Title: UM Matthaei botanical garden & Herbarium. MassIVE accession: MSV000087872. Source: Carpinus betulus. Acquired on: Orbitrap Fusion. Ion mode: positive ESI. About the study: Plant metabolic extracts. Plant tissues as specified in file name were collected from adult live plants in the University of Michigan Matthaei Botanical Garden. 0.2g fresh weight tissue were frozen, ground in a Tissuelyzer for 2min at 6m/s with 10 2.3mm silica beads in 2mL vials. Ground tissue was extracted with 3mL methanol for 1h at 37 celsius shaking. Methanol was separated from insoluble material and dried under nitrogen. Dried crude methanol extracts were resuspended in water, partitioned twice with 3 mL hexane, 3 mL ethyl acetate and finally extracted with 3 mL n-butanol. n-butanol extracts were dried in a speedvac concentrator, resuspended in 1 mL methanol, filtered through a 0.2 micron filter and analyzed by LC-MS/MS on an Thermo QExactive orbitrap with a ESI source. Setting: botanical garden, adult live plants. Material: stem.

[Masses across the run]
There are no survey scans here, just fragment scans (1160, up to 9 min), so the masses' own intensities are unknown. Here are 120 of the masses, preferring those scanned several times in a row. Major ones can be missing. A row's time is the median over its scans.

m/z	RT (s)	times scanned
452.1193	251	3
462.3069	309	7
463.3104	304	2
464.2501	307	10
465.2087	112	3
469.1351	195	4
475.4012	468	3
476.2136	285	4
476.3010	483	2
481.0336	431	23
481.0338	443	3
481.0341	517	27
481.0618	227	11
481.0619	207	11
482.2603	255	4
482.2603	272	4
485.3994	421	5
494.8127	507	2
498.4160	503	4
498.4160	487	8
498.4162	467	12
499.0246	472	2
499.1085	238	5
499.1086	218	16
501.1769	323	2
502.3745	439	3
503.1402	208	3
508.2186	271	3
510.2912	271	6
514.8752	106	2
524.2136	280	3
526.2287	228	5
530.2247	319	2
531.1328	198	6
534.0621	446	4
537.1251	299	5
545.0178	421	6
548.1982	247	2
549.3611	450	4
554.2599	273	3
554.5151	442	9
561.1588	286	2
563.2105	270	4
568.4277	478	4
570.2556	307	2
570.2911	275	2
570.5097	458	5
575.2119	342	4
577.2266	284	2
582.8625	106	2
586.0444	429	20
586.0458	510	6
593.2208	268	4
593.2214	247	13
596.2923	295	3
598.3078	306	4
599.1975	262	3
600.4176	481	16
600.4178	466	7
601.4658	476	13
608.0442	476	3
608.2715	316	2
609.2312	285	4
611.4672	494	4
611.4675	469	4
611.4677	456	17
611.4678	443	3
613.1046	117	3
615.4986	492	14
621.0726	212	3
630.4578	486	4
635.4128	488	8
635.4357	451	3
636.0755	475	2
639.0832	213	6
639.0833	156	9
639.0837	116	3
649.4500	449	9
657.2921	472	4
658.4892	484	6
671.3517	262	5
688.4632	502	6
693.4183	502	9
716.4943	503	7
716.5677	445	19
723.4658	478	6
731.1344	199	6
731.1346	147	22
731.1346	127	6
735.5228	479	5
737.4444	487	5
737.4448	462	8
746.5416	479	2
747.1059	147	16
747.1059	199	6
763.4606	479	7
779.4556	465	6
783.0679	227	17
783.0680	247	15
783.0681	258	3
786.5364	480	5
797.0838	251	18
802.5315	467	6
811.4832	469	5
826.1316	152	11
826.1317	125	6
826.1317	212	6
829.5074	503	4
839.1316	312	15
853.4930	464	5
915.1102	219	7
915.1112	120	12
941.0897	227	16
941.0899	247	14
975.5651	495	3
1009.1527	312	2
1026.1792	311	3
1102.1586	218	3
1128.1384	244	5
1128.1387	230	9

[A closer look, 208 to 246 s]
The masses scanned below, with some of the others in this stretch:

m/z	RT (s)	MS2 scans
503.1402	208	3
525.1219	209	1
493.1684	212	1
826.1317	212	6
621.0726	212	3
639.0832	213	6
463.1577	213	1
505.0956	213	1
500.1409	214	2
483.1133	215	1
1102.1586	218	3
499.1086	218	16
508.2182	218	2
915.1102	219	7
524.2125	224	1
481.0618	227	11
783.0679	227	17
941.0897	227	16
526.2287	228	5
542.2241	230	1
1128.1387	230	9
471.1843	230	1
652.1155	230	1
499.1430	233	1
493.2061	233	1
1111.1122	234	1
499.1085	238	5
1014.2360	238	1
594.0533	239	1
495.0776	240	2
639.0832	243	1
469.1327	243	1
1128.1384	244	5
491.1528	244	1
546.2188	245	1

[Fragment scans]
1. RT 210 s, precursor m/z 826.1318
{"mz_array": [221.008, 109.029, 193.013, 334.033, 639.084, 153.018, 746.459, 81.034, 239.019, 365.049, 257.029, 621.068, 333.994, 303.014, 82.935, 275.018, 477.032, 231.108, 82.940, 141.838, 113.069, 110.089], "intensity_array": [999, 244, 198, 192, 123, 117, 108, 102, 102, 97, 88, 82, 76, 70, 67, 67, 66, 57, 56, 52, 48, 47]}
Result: C33H32NO24+; most likely C33H28O24 as [M+NH4]+. No structure assigned. Class: Tannins.
Fragment ions:
- 81.034 = C5H5O+
- 109.029 = C6H5O2+
- 153.018 = C7H5O4+
- 193.013 = C9H5O5+
- 239.019 = C10H7O7+
- 257.029 = C10H9O8+
- 275.018 = C13H7O7+
- 334.033 = C15H10O9+•
- 365.049 = C16H13O10+
- 477.032 = C20H13O14+
- 639.084 = C26H23O19+

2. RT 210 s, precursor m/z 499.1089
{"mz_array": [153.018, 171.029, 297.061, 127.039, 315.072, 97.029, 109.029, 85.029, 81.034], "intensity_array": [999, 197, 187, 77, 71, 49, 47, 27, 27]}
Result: Composition C21H23O14+; not identified further.
Fragment ions:
- 97.029 = C5H5O2+
- 109.029 = C6H5O2+
- 127.039 = C6H7O3+
- 153.018 = C7H5O4+
- 171.029 = C7H7O5+
- 297.061 = C13H13O8+
- 315.072 = C13H15O9+

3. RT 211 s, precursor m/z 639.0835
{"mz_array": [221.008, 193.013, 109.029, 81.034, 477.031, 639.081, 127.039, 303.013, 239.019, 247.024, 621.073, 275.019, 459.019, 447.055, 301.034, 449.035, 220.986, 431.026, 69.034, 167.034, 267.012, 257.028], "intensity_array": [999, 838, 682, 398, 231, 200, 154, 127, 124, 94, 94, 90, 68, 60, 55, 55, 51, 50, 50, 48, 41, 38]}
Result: Level 4: C26H23O19+.
Fragment ions:
- 69.034 = C4H5O+
- 81.034 = C5H5O+
- 109.029 = C6H5O2+
- 127.039 = C6H7O3+
- 167.034 = C8H7O4+
- 193.013 = C9H5O5+
- 239.019 = C10H7O7+
- 247.024 = C12H7O6+
- 275.019 = C13H7O7+
- 301.034 = C15H9O7+
- 431.026 = C19H11O12+
- 447.055 = C20H15O12+
- 449.035 = C19H13O13+
- 459.019 = C20H11O13+
- 477.031 = C20H13O14+
- 621.073 = C26H21O18+ (H2O lost)
- 639.081 = C26H23O19+ precursor

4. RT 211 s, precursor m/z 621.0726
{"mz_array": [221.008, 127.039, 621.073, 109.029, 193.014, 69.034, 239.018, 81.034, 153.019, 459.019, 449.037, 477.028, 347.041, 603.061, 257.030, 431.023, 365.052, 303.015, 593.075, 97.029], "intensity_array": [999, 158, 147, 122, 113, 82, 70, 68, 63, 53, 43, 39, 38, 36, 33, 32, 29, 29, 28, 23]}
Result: Tentative composition C26H21O18+.
Fragment ions:
- 69.034 = C4H5O+
- 81.034 = C5H5O+
- 109.029 = C6H5O2+
- 127.039 = C6H7O3+
- 153.019 = C7H5O4+
- 193.014 = C9H5O5+
- 239.018 = C10H7O7+
- 449.037 = C19H13O13+
- 459.019 = C20H11O13+
- 621.073 = C26H21O18+ precursor

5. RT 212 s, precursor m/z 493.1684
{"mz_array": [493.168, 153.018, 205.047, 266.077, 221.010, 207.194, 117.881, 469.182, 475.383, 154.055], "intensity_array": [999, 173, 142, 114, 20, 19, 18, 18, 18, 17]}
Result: C22H30NaO11+; most likely C22H30O11 as [M+Na]+. No structure assigned. A better scan would help confirm this.
Fragment ions:
- 153.018 = C7H5O4+
- 205.047 = C9H10NaO4+
- 266.077 = C11H15NaO6+•
- 493.168 = C22H30NaO11+ precursor
Structure candidates for C22H30O11 [M+Na]+, most likely first:
- COc1cc(C(O)C(CO)Oc2c(OC)cc(C(O)C(O)CO)cc2OC)cc(OC)c1O (in silico), p=0.16
- other, p=0.84

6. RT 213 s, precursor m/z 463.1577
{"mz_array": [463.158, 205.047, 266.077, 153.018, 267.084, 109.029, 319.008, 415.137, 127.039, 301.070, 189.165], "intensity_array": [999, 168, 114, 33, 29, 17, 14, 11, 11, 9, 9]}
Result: Tentatively COc1cc(C(O)C(CO)Oc2c(OC)cc(C(O)C(O)CO)cc2OC)ccc1O (C21H28O10, [M+Na]+).
Fragment ions:
- 109.029 = C6H5O2+
- 127.039 = C6H7O3+
- 153.018 = C7H5O4+
- 189.165 = C14H21+
- 205.047 = C9H10NaO4+
- 266.077 = C11H15NaO6+•
- 267.084 = C11H16NaO6+
- 319.008 = C12H8NaO9+
- 415.137 = C20H24NaO8+ (CH4O2 lost)
- 463.158 = C21H28NaO10+ precursor
Structure candidates for C21H28O10 [M+Na]+, most likely first:
- COc1cc(C(O)C(CO)Oc2c(OC)cc(C(O)C(O)CO)cc2OC)ccc1O, p=0.59
- other, p=0.41

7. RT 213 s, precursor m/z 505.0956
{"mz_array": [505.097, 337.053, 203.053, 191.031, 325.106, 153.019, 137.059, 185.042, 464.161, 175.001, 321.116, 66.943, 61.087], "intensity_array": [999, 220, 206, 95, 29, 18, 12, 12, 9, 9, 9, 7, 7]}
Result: C21H22NaO13+; most likely C21H22O13 as [M+Na]+. No structure assigned.
Fragment ions:
- 137.059 = C8H9O2+
- 153.019 = C7H5O4+
- 175.001 = C7H4NaO4+
- 185.042 = C6H10NaO5+
- 191.031 = C8H8NaO4+
- 203.053 = C6H12NaO6+
- 337.053 = C13H14NaO9+
- 505.097 = C21H22NaO13+ precursor
Structure candidates for C21H22O13 [M+Na]+, most likely first:
- Myrciaphenone B, CC(=O)c1c(O)cc(O)cc1OC1OC(COC(=O)c2cc(O)c(O)c(O)c2)C(O)C(O)C1O, p=0.05
- COc1cc(C(=O)O)ccc1OC1OC(COC(=O)c2cc(O)c(O)c(O)c2)C(O)C(O)C1O, p=0.05
- other, p=0.90

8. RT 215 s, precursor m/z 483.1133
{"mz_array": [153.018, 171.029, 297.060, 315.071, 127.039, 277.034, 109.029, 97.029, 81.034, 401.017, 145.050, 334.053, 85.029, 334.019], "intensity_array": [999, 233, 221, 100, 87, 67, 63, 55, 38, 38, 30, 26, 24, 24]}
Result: Appears at about the same time as scan 7, and the two masses fit one molecule, C21H22O13, as [M+Na]+ there and [M+H]+ here. The ion is then C21H23O13+.
Fragment ions:
- 97.029 = C5H5O2+
- 109.029 = C6H5O2+
- 127.039 = C6H7O3+
- 153.018 = C7H5O4+
- 171.029 = C7H7O5+
- 277.034 = C13H9O7+
- 297.060 = C13H13O8+
- 315.071 = C13H15O9+

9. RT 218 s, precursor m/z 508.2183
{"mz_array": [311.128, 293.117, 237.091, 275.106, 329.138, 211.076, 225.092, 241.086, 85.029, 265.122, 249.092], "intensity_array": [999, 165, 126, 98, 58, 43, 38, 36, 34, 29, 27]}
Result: C25H34NO10+; most likely C25H30O10 as [M+NH4]+. No structure assigned.
Fragment ions:
- 211.076 = C14H11O2+
- 237.091 = C16H13O2+
- 275.106 = C19H15O2+
- 311.128 = C19H19O4+
- 329.138 = C19H21O5+

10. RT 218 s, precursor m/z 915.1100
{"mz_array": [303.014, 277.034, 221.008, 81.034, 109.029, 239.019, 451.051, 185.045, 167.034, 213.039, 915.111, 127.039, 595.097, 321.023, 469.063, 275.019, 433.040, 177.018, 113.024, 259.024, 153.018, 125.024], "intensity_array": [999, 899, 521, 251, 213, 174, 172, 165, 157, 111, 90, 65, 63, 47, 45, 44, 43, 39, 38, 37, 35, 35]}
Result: Composition C39H31O26+; not identified further.
Fragment ions:
- 81.034 = C5H5O+
- 109.029 = C6H5O2+
- 127.039 = C6H7O3+
- 167.034 = C8H7O4+
- 185.045 = C8H9O5+
- 213.039 = C9H9O6+
- 239.019 = C10H7O7+
- 275.019 = C13H7O7+
- 277.034 = C13H9O7+
- 321.023 = C14H9O9+
- 433.040 = C19H13O12+
- 451.051 = C19H15O13+
- 469.063 = C19H17O14+
- 915.111 = C39H31O26+ precursor

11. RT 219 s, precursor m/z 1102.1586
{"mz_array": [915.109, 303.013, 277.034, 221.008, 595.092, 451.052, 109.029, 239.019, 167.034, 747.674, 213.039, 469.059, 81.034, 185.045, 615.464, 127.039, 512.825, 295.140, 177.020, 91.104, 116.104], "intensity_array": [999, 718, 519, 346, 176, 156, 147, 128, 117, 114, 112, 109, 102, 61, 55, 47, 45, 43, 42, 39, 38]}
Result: C46H40NO31+; most likely C46H36O31 as [M+NH4]+. No structure assigned.
Fragment ions:
- 81.034 = C5H5O+
- 109.029 = C6H5O2+
- 127.039 = C6H7O3+
- 167.034 = C8H7O4+
- 185.045 = C8H9O5+
- 213.039 = C9H9O6+
- 239.019 = C10H7O7+
- 277.034 = C13H9O7+
- 295.140 = C12H23O8+
- 451.052 = C19H15O13+
- 915.109 = C39H31O26+
Structure candidates for C46H36O31 [M+NH4]+, most likely first:
- O=C(OC1OC2COC(=O)c3cc(O)c(O)c(O)c3-c3c(cc(O)c(O)c3O)C(=O)OC3C2OC(=O)C24CC5(O)OC6(OCC(O)C6O)C2OC2(O)C4c4c(cc(O)c(O)c4OC52O)C(=O)OC13)c1cc(O)c(O)c(O)c1, p=0.14
- O=C(OC1OC2COC(=O)c3cc(O)c(O)c(O)c3-c3c(cc(O)c(O)c3O)C(=O)OC3C2OC(=O)C24CC5(O)OC6(OCC(O)C6O)C2OC5(O)C2(O)Oc5c(O)c(O)cc(c5C42)C(=O)OC13)c1cc(O)c(O)c(O)c1, p=0.08
- other, p=0.78

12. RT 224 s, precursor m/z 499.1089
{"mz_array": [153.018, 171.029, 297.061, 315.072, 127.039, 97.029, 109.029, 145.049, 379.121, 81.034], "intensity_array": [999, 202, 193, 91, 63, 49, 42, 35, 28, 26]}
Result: [M+H]+ of C21H22O14; a weak lead is COC(=O)c1cc(O)c(O)c(OC2OC(COC(=O)c3cc(O)c(O)c(O)c3)C(O)C(O)C2O)c1 or something close to it.
Fragment ions:
- 97.029 = C5H5O2+
- 109.029 = C6H5O2+
- 127.039 = C6H7O3+
- 153.018 = C7H5O4+
- 171.029 = C7H7O5+
- 297.061 = C13H13O8+
- 315.072 = C13H15O9+

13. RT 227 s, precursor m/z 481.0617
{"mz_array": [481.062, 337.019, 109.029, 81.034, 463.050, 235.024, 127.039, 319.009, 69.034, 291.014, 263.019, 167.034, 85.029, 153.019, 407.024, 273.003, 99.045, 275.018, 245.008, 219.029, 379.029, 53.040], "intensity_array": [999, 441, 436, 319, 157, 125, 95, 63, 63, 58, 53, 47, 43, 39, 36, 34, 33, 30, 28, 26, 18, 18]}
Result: Composition C20H17O14+; not identified further.
Fragment ions:
- 53.040 = C4H5+
- 69.034 = C4H5O+
- 81.034 = C5H5O+
- 85.029 = C4H5O2+
- 99.045 = C5H7O2+
- 109.029 = C6H5O2+
- 127.039 = C6H7O3+
- 153.019 = C7H5O4+
- 167.034 = C8H7O4+
- 219.029 = C11H7O5+
- 235.024 = C11H7O6+
- 263.019 = C12H7O7+
- 275.018 = C13H7O7+
- 291.014 = C13H7O8+
- 337.019 = C14H9O10+
- 379.029 = C16H11O11+
- 407.024 = C17H11O12+ (C3H6O2 lost)
- 463.050 = C20H15O13+ (H2O lost)
- 481.062 = C20H17O14+ precursor

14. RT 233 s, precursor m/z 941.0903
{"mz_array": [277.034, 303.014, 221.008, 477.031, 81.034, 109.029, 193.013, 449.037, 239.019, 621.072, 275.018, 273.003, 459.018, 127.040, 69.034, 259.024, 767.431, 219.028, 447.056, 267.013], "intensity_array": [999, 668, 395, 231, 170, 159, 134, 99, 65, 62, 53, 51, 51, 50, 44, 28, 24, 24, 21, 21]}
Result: Tentative composition C40H29O27+.
Fragment ions:
- 69.034 = C4H5O+
- 81.034 = C5H5O+
- 109.029 = C6H5O2+
- 127.040 = C6H7O3+
- 193.013 = C9H5O5+
- 239.019 = C10H7O7+
- 275.018 = C13H7O7+
- 277.034 = C13H9O7+
- 449.037 = C19H13O13+
- 459.018 = C20H11O13+
- 477.031 = C20H13O14+
- 621.072 = C26H21O18+

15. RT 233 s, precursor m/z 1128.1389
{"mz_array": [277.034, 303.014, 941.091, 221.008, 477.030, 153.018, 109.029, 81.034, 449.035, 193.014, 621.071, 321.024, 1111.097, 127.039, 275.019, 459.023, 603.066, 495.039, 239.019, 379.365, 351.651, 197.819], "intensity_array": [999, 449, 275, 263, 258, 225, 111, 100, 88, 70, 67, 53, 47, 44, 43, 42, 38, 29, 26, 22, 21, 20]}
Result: Low-mass fragments fit 109.029 C6H5O2+, 81.034 C5H5O+.

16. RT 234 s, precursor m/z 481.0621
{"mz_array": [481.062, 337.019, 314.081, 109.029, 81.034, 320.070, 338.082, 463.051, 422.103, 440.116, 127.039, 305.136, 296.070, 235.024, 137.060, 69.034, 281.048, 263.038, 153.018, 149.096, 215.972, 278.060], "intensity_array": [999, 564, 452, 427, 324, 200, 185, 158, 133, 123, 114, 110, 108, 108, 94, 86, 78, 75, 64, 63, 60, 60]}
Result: Tentative composition C15H20F3O12S+.
Fragment ions:
- 69.034 = C4H5O+
- 137.060 = C8H9O2+
- 149.096 = C10H13O+
- 463.051 = C15H18F3O11S+ (H2O lost)
- 481.062 = C15H20F3O12S+ precursor
Structure candidates for C15H19F3O12S [M+H]+, most likely first:
- CC(=O)OCC1OC(OC(C)=O)C(OS(=O)(=O)C(F)(F)F)C(OC(C)=O)C1OC(C)=O, p=0.38
- CC(=O)OC1OC(COS(=O)(=O)C(F)(F)F)C(OC(C)=O)C(OC(C)=O)C1OC(C)=O, p=0.03
- other, p=0.59

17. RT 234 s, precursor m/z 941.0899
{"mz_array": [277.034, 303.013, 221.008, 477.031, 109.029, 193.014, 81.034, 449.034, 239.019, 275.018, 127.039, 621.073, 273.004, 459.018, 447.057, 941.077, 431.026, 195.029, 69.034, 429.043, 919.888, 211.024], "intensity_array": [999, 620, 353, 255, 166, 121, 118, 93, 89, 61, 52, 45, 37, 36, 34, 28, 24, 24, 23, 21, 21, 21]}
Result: Tentative composition C40H29O27+.
Fragment ions:
- 81.034 = C5H5O+
- 109.029 = C6H5O2+
- 127.039 = C6H7O3+
- 193.014 = C9H5O5+
- 239.019 = C10H7O7+
- 275.018 = C13H7O7+
- 277.034 = C13H9O7+
- 449.034 = C19H13O13+
- 477.031 = C20H13O14+
- 621.073 = C26H21O18+

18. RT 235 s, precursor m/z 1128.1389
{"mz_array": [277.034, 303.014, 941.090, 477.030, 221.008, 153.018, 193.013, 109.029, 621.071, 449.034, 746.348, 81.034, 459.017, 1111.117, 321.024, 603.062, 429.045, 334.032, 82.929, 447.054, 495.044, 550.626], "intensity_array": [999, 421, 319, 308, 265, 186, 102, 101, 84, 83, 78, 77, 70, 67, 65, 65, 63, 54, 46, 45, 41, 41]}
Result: Low-mass fragments fit 109.029 C6H5O2+, 81.034 C5H5O+.

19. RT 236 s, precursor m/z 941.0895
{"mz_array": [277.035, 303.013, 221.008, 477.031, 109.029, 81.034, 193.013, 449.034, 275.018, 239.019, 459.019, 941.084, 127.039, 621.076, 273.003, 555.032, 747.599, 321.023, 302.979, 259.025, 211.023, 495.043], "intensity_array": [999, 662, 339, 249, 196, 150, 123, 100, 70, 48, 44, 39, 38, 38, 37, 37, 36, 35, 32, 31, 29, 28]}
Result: Tentative composition C40H29O27+.
Fragment ions:
- 81.034 = C5H5O+
- 109.029 = C6H5O2+
- 193.013 = C9H5O5+
- 239.019 = C10H7O7+
- 275.018 = C13H7O7+
- 277.035 = C13H9O7+
- 449.034 = C19H13O13+
- 459.019 = C20H11O13+
- 477.031 = C20H13O14+
- 941.084 = C40H29O27+ precursor

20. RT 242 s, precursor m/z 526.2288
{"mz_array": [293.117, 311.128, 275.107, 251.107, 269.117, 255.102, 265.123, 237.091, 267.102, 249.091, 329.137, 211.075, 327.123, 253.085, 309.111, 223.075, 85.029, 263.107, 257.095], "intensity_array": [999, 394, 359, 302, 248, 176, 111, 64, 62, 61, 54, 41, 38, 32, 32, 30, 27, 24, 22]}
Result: C25H36NO11+; most likely C25H32O11 as [M+NH4]+. No structure assigned. Much of the strong signal is not assigned to this ion.

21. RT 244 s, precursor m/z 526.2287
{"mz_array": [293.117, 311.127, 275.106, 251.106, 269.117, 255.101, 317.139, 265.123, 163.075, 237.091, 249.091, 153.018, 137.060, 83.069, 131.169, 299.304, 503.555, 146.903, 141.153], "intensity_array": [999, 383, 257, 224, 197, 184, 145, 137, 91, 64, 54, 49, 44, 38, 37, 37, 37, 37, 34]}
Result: C25H36NO11+; most likely C25H32O11 as [M+NH4]+. No structure assigned. Much of the strong signal is not assigned to this ion.

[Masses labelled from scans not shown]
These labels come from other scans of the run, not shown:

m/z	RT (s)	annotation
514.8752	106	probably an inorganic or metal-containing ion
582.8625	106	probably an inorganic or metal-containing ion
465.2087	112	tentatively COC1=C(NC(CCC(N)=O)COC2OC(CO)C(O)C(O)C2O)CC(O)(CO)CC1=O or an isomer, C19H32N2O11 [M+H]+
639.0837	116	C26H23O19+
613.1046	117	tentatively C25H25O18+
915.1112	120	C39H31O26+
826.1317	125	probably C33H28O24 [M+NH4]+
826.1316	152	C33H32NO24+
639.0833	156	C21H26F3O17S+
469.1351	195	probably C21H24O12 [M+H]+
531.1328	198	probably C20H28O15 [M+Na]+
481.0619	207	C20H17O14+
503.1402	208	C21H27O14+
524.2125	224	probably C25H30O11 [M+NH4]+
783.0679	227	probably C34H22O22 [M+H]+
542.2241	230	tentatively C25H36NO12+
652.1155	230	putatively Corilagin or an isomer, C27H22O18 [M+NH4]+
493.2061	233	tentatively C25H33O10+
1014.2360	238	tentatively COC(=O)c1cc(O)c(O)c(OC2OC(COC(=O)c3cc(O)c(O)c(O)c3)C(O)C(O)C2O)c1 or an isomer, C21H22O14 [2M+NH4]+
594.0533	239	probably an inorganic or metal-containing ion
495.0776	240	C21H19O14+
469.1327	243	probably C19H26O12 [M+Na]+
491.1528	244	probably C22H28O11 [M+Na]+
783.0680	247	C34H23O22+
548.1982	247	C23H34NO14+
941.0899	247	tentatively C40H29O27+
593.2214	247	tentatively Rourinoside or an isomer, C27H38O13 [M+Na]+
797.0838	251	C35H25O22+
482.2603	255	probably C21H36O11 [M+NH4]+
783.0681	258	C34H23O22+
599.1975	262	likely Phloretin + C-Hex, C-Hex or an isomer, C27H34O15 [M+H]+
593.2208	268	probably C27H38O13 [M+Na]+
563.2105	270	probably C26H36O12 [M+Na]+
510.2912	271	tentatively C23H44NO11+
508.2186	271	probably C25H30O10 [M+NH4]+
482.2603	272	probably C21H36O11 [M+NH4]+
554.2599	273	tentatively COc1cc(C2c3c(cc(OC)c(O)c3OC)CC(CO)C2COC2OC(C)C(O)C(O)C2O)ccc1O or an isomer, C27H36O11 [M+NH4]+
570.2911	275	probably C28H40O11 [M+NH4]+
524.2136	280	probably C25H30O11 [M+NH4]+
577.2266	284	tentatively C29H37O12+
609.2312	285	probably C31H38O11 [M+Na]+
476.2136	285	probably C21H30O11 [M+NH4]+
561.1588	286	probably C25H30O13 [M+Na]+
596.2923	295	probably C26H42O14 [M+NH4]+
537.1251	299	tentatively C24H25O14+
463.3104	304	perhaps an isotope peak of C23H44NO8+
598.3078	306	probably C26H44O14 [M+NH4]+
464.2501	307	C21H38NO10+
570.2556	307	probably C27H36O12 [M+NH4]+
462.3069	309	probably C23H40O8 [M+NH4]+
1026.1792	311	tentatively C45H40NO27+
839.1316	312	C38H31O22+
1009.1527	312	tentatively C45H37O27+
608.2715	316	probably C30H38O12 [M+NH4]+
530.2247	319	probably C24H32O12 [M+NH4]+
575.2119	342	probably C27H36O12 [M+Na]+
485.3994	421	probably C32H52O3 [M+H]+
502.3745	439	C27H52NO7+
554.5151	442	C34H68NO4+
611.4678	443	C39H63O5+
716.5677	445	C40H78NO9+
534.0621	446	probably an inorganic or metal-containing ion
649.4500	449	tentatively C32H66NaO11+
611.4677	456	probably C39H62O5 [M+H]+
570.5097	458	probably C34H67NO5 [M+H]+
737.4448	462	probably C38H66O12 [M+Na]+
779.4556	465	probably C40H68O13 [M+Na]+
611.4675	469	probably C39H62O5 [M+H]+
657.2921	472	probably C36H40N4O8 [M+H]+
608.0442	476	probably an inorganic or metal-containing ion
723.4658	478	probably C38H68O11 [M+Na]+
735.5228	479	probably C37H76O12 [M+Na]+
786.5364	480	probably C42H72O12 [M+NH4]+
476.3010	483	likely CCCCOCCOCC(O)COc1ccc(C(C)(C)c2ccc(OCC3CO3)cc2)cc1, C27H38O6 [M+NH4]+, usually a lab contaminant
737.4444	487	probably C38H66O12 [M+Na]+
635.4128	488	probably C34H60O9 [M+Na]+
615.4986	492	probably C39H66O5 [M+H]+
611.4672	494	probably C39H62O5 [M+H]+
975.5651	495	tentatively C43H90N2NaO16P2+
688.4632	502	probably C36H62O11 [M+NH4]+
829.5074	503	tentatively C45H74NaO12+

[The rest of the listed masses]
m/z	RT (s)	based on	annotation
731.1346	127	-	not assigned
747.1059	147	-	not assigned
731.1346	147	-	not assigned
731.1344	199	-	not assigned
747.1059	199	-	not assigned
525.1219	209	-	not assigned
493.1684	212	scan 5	probably C22H30O11 [M+Na]+
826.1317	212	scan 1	probably C33H28O24 [M+NH4]+
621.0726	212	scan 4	tentatively C26H21O18+
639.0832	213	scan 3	C26H23O19+
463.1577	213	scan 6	tentatively COc1cc(C(O)C(CO)Oc2c(OC)cc(C(O)C(O)CO)cc2OC)ccc1O, C21H28O10 [M+Na]+
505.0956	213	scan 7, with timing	probably [M+Na]+ of the molecule that gives 483.1133 (C21H22O13)
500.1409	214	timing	probably [M+NH4]+ of the molecule that gives 483.1133 (C21H22O13)
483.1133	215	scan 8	probably C21H22O13 [M+H]+
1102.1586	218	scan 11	probably C46H36O31 [M+NH4]+
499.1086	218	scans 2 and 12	tentatively COC(=O)c1cc(O)c(O)c(OC2OC(COC(=O)c3cc(O)c(O)c(O)c3)C(O)C(O)C2O)c1 or an isomer, C21H22O14 [M+H]+
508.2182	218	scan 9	probably C25H30O10 [M+NH4]+
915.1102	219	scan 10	C39H31O26+
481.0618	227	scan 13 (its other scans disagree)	C20H17O14+
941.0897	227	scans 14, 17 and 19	tentatively C40H29O27+
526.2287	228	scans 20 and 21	probably C25H32O11 [M+NH4]+ (the spectrum may be mixed)
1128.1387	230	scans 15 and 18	not assigned
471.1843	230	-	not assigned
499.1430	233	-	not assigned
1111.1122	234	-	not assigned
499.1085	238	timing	probably [M+H]+ of the molecule that gives 1014.2360 (C21H22O14)
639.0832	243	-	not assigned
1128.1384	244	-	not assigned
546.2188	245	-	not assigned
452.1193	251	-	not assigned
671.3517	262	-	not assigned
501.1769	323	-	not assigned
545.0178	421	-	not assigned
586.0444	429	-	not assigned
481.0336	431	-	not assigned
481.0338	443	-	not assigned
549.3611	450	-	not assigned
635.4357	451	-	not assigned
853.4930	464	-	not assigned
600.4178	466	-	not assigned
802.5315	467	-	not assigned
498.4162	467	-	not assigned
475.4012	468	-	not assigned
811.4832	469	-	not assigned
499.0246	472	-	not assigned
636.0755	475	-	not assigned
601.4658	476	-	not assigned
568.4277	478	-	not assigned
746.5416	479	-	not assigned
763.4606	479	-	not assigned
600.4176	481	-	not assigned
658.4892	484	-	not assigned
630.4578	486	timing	probably [M+NH4]+ of the molecule that gives 635.4128 (C34H60O9)
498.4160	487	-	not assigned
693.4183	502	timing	probably [M+Na]+ of the molecule that gives 688.4632 (C36H62O11)
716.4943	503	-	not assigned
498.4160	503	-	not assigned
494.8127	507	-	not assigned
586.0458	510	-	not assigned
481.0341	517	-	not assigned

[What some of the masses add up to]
- At 215 s, 3 masses probably come from one molecule, C21H22O13: 483.1133 [M+H]+, 505.0956 [M+Na]+ and 500.1409 [M+NH4]+.
- At 238 s, 2 masses probably come from one molecule, tentatively COC(=O)c1cc(O)c(O)c(OC2OC(COC(=O)c3cc(O)c(O)c(O)c3)C(O)C(O)C2O)c1 or an isomer (C21H22O14): 1014.2360 [2M+NH4]+ and 499.1085 [M+H]+.
- At 488 s, 2 masses probably come from one molecule, C34H60O9: 635.4128 [M+Na]+ and 630.4578 [M+NH4]+.
- At 502 s, 2 masses probably come from one molecule, C36H62O11: 688.4632 [M+NH4]+ and 693.4183 [M+Na]+.